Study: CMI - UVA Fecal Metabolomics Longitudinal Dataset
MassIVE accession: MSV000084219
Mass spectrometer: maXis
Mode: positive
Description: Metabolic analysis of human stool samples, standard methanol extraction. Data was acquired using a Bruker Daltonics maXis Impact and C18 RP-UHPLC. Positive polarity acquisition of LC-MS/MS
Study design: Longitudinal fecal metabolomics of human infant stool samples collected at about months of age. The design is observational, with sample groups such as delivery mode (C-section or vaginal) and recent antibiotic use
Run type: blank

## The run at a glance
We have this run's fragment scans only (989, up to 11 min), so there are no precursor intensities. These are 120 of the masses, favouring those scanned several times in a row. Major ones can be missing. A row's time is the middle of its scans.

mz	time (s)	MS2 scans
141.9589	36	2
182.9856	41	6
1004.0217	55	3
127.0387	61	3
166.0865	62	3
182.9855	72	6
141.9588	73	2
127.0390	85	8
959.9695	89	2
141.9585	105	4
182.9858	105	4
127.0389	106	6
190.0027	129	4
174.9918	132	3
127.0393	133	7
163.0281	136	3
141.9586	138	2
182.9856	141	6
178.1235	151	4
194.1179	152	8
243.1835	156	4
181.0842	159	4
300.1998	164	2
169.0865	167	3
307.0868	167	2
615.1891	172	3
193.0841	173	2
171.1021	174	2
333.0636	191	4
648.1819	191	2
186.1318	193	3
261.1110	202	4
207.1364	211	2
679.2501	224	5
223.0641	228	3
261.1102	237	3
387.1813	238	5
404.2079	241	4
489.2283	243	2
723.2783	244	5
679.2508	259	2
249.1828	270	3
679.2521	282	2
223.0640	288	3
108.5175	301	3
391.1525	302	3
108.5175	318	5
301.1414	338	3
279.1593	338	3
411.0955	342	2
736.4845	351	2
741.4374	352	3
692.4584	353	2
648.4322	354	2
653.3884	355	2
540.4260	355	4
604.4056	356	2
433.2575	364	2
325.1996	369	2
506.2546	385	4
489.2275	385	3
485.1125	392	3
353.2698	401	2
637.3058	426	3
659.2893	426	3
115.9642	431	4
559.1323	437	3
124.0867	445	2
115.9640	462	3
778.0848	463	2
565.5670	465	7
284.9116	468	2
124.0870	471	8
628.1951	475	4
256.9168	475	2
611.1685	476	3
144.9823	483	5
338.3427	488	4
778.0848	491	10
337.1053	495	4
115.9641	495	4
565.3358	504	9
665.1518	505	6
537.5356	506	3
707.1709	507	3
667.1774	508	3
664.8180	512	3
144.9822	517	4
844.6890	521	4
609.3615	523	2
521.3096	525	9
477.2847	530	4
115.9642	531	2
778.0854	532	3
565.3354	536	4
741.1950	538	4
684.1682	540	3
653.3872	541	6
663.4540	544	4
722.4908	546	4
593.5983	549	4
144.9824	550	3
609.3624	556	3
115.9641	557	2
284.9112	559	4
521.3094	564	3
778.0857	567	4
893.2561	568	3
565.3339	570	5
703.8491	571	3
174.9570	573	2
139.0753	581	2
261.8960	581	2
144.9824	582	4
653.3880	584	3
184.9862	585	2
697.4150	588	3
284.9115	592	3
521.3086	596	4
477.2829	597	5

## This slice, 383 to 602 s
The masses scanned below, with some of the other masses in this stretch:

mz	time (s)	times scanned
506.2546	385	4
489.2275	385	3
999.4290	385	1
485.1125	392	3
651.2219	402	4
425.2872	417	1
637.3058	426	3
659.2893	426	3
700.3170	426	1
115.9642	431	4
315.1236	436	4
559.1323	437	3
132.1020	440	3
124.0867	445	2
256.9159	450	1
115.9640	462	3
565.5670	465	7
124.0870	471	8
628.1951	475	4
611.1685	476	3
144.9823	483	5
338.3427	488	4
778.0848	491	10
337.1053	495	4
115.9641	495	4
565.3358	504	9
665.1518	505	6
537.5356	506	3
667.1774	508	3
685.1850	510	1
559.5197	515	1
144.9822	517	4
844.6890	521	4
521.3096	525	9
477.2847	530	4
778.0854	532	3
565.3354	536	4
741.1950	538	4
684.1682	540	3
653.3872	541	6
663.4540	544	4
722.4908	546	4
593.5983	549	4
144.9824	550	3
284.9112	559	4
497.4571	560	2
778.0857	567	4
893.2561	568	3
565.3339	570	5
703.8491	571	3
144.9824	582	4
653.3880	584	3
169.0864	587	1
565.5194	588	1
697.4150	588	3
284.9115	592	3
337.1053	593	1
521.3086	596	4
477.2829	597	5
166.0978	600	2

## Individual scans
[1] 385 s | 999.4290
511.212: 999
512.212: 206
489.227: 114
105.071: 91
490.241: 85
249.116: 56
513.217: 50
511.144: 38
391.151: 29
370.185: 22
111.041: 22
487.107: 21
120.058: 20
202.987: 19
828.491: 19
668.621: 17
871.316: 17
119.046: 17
C60H64NaO12+; most likely C30H32O6 as [2M+Na]+. No structure assigned. Another ion of the same compound would help confirm this.

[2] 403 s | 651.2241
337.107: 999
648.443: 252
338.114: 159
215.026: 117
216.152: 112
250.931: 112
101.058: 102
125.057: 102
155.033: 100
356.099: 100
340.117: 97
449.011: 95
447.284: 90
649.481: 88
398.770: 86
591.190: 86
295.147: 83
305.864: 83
Best ion formula, uncertain: C36H36NaO10+. This scan alone may not settle the call.
Peaks: m/z 125.057 C5H10NaO2+; m/z 155.033 C7H7O4+; m/z 216.152 C15H20O+•; m/z 337.107 C20H17O5+

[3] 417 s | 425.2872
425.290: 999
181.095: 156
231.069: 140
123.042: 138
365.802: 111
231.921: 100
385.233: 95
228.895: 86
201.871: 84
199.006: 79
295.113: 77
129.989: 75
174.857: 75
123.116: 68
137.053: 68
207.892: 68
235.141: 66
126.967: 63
Fragments with one fitting formula: 123.116 C9H15+. No confident formula. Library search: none.

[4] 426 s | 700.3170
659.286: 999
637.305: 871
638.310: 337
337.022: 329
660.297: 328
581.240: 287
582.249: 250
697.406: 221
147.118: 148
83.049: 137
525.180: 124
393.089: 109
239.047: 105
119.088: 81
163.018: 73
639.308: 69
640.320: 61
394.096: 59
Fragments with one fitting formula: 147.118 C11H15+, 83.049 C5H7O+. No confident formula. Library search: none.

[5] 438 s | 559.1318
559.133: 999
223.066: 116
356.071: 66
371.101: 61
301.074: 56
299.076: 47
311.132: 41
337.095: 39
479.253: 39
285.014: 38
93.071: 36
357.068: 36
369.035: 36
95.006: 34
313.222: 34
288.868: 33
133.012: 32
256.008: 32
Fragments with one fitting formula: 93.071 C7H9+. No confident formula. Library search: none.

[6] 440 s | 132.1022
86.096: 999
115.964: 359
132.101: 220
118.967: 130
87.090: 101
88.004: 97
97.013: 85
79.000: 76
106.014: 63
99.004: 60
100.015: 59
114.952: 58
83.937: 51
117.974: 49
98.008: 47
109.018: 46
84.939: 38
C6H14NO2+; most likely C6H13NO2 as [M+H]+. No structure assigned. This scan alone may not settle the call.
Chance of each structure for C6H13NO2 [M+H]+: Leucine, CC(C)CC(N)C(=O)O, p=0.19; Isoleucine, CCC(C)C(N)C(=O)O, p=0.03; none of these, p=0.78
Peaks: m/z 86.096 C5H12N+ loss of CH2O2; m/z 132.101 precursor

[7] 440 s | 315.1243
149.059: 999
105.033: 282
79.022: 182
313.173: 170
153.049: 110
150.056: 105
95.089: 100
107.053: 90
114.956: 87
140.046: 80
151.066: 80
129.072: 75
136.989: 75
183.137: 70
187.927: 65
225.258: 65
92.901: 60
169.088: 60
Tentatively Diethylene glycol dibenzoate, O=C(OCCOCCOC(=O)c1ccccc1)c1ccccc1 (C18H18O5, [M+H]+). This scan alone may not settle the call.
Chance of each structure for C18H18O5 [M+H]+: Diethylene glycol dibenzoate, O=C(OCCOCCOC(=O)c1ccccc1)c1ccccc1, p=0.59; none of these, p=0.41
Peaks: m/z 105.033 C7H5O+; m/z 149.059 C9H9O2+

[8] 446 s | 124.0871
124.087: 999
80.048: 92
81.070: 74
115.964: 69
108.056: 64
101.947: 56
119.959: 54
C6H10N3+; most likely C6H9N3 as [M+H]+. No structure assigned.

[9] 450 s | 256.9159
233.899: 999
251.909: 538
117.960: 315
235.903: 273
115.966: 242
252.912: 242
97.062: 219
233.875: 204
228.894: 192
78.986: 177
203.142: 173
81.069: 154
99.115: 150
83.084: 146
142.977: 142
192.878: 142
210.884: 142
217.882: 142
No confident formula. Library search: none.

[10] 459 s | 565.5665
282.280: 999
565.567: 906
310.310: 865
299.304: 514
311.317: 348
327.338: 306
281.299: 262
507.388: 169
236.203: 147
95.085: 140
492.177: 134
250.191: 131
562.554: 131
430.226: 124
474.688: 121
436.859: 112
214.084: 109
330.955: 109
Best ion formula, uncertain: C36H73N2O2+.
Chance of each structure for C36H72N2O2 [M+H]+: N-[2-(hexadecanoylamino)ethyl]octadecanamide, CCCCCCCCCCCCCCCCCC(=O)NCCNC(=O)CCCCCCCCCCCCCCC, p=0.29; N-[4-(hexadecanoylamino)butyl]hexadecanamide, CCCCCCCCCCCCCCCC(=O)NCCCCNC(=O)CCCCCCCCCCCCCCC, p=0.14; none of these, p=0.57
Peaks: m/z 95.085 C7H11+; m/z 250.191 C16H26O2+•; m/z 282.280 C18H36NO+; m/z 299.304 C18H39N2O+; m/z 310.310 C20H40NO+; m/z 327.338 C20H43N2O+; m/z 565.567 precursor

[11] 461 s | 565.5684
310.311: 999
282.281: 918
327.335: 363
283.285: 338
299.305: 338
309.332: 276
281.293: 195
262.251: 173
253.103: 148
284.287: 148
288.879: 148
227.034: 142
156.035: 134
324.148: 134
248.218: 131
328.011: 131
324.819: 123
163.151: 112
Best ion formula, uncertain: C36H73N2O2+.
Chance of each structure for C36H72N2O2 [M+H]+: N-[2-(hexadecanoylamino)ethyl]octadecanamide, CCCCCCCCCCCCCCCCCC(=O)NCCNC(=O)CCCCCCCCCCCCCCC, p=0.38; N-[4-(hexadecanoylamino)butyl]hexadecanamide, CCCCCCCCCCCCCCCC(=O)NCCCCNC(=O)CCCCCCCCCCCCCCC, p=0.09; none of these, p=0.53
Peaks: m/z 262.251 C18H32N+; m/z 281.293 C18H37N2+; m/z 282.281 C18H36NO+; m/z 299.305 C18H39N2O+; m/z 310.311 C20H40NO+; m/z 327.335 C20H43N2O+

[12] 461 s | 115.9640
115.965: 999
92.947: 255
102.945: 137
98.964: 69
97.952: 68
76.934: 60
Likely inorganic or metal-containing ion.

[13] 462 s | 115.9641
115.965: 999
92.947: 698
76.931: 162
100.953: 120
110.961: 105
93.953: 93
Likely inorganic or metal-containing ion. This scan alone may not settle the call.

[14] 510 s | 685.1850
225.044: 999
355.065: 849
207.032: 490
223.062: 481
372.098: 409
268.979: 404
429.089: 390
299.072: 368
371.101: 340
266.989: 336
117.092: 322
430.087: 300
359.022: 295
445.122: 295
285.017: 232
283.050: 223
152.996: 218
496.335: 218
Fragments with one fitting formula: 117.092 C6H13O2+. No confident formula. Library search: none.

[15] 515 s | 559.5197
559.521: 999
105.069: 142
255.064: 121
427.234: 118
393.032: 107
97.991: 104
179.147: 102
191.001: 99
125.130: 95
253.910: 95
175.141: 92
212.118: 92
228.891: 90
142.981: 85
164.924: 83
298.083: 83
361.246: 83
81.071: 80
Best ion formula, uncertain: C34H68N2NaO2+. Another ion of the same compound would help confirm this.

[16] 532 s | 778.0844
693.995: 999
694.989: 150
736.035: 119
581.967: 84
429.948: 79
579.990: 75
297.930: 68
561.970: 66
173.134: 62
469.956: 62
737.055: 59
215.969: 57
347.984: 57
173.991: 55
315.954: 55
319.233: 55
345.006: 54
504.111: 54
Precursor loses C3H6 to 736.035. Fragments with one fitting formula: 173.134 C13H17+. No confident formula. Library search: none.

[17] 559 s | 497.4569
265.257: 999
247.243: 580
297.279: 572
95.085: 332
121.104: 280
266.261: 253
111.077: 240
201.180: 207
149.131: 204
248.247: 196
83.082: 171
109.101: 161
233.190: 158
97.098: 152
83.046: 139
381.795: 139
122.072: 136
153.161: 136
Best ion formula, uncertain: C31H61O4+. Some main peaks are unassigned, so the spectrum may be mixed.

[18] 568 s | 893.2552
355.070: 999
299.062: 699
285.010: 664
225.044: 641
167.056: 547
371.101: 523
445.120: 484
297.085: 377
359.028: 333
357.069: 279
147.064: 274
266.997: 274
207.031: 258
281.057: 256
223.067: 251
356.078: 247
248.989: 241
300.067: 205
Likely siloxane background ion. This scan alone may not settle the call.

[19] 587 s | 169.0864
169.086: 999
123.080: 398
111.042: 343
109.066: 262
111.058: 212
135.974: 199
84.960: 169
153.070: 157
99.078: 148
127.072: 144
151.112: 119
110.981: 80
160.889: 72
The ion is C9H13O3+.

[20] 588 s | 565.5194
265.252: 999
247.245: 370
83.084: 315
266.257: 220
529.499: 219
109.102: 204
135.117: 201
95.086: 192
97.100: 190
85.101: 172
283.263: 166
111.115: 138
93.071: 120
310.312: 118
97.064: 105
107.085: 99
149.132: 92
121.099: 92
The ion is C36H69O4+.
Peaks: m/z 85.101 C6H13+; m/z 93.071 C7H9+; m/z 95.086 C7H11+; m/z 97.064 C6H9O+; m/z 97.100 C7H13+; m/z 107.085 C8H11+; m/z 109.102 C8H13+; m/z 135.117 C10H15+; m/z 149.132 C11H17+; m/z 265.252 C18H33O+; m/z 283.263 C18H35O2+; m/z 529.499 C36H65O2+ loss of 2 H2O

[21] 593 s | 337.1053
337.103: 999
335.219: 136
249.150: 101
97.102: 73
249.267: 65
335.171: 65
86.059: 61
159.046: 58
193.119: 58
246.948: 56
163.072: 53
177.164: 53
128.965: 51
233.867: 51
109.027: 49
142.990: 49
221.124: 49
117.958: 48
Fragments with one fitting formula: 97.102 C7H13+, 86.059 C4H8NO+. No confident formula. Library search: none.

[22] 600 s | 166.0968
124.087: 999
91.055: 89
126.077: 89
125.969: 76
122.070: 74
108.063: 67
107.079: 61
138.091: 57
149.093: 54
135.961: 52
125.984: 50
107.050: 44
Precursor loses C2H2O to 124.087. Fragments with one fitting formula: 91.055 C7H7+. Tentative formulas, best first: C8H12N3O+ 0.10. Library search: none.

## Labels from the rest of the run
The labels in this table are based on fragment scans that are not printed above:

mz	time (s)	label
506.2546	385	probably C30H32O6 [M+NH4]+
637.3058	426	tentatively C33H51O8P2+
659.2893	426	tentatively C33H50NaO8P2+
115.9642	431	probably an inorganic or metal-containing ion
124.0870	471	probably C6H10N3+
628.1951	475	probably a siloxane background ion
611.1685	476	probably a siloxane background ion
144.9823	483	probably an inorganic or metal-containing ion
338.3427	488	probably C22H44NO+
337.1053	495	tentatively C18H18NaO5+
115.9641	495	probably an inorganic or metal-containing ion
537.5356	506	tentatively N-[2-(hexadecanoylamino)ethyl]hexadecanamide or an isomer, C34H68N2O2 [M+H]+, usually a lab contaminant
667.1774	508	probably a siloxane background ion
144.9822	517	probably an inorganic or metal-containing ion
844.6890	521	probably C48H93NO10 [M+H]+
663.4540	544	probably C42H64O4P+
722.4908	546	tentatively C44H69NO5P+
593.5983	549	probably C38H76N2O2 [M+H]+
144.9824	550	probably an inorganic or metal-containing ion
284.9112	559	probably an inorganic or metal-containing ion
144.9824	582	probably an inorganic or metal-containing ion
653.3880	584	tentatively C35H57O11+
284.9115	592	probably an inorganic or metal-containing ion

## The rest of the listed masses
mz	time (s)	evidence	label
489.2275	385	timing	probably [M+H]+ of the molecule that gives 506.2546 (C30H32O6)
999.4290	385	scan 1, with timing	probably [2M+Na]+ of the molecule that gives 506.2546 (C30H32O6)
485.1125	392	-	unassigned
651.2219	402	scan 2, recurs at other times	tentatively C36H36NaO10+ (perhaps background, or a peak's tail)
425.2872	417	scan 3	unassigned
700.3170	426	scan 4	unassigned
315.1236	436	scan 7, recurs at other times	tentatively Diethylene glycol dibenzoate, C18H18O5 [M+H]+, usually a lab contaminant (perhaps background, or a peak's tail)
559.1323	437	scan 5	unassigned
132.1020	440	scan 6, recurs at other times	probably C6H13NO2 [M+H]+ (perhaps background, or a peak's tail)
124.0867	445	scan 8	probably C6H9N3 [M+H]+
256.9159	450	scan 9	unassigned
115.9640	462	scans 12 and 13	probably an inorganic or metal-containing ion
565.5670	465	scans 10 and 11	tentatively C36H73N2O2+
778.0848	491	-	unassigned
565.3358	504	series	likely an ethoxylated polymer, one of a series with steps of C2H4O
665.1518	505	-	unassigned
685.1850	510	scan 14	unassigned
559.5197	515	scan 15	tentatively C34H68N2NaO2+
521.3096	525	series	likely an ethoxylated polymer, one of a series with steps of C2H4O
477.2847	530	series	likely an ethoxylated polymer, one of a series with steps of C2H4O
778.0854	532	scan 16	unassigned
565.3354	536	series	likely an ethoxylated polymer, one of a series with steps of C2H4O
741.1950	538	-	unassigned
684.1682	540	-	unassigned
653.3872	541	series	likely an ethoxylated polymer, one of a series with steps of C2H4O
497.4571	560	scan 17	tentatively C31H61O4+ (the spectrum may be mixed)
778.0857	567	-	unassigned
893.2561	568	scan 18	probably a siloxane background ion
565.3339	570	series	likely an ethoxylated polymer, one of a series with steps of C2H4O
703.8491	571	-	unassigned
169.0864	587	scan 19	probably C9H13O3+
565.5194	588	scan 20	C36H69O4+
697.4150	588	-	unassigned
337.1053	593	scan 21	unassigned
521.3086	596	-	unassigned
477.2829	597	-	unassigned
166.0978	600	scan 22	unassigned

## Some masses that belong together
- At 385 s, 3 masses probably come from one molecule, C30H32O6: 506.2546 [M+NH4]+, 489.2275 [M+H]+ and 999.4290 [2M+Na]+.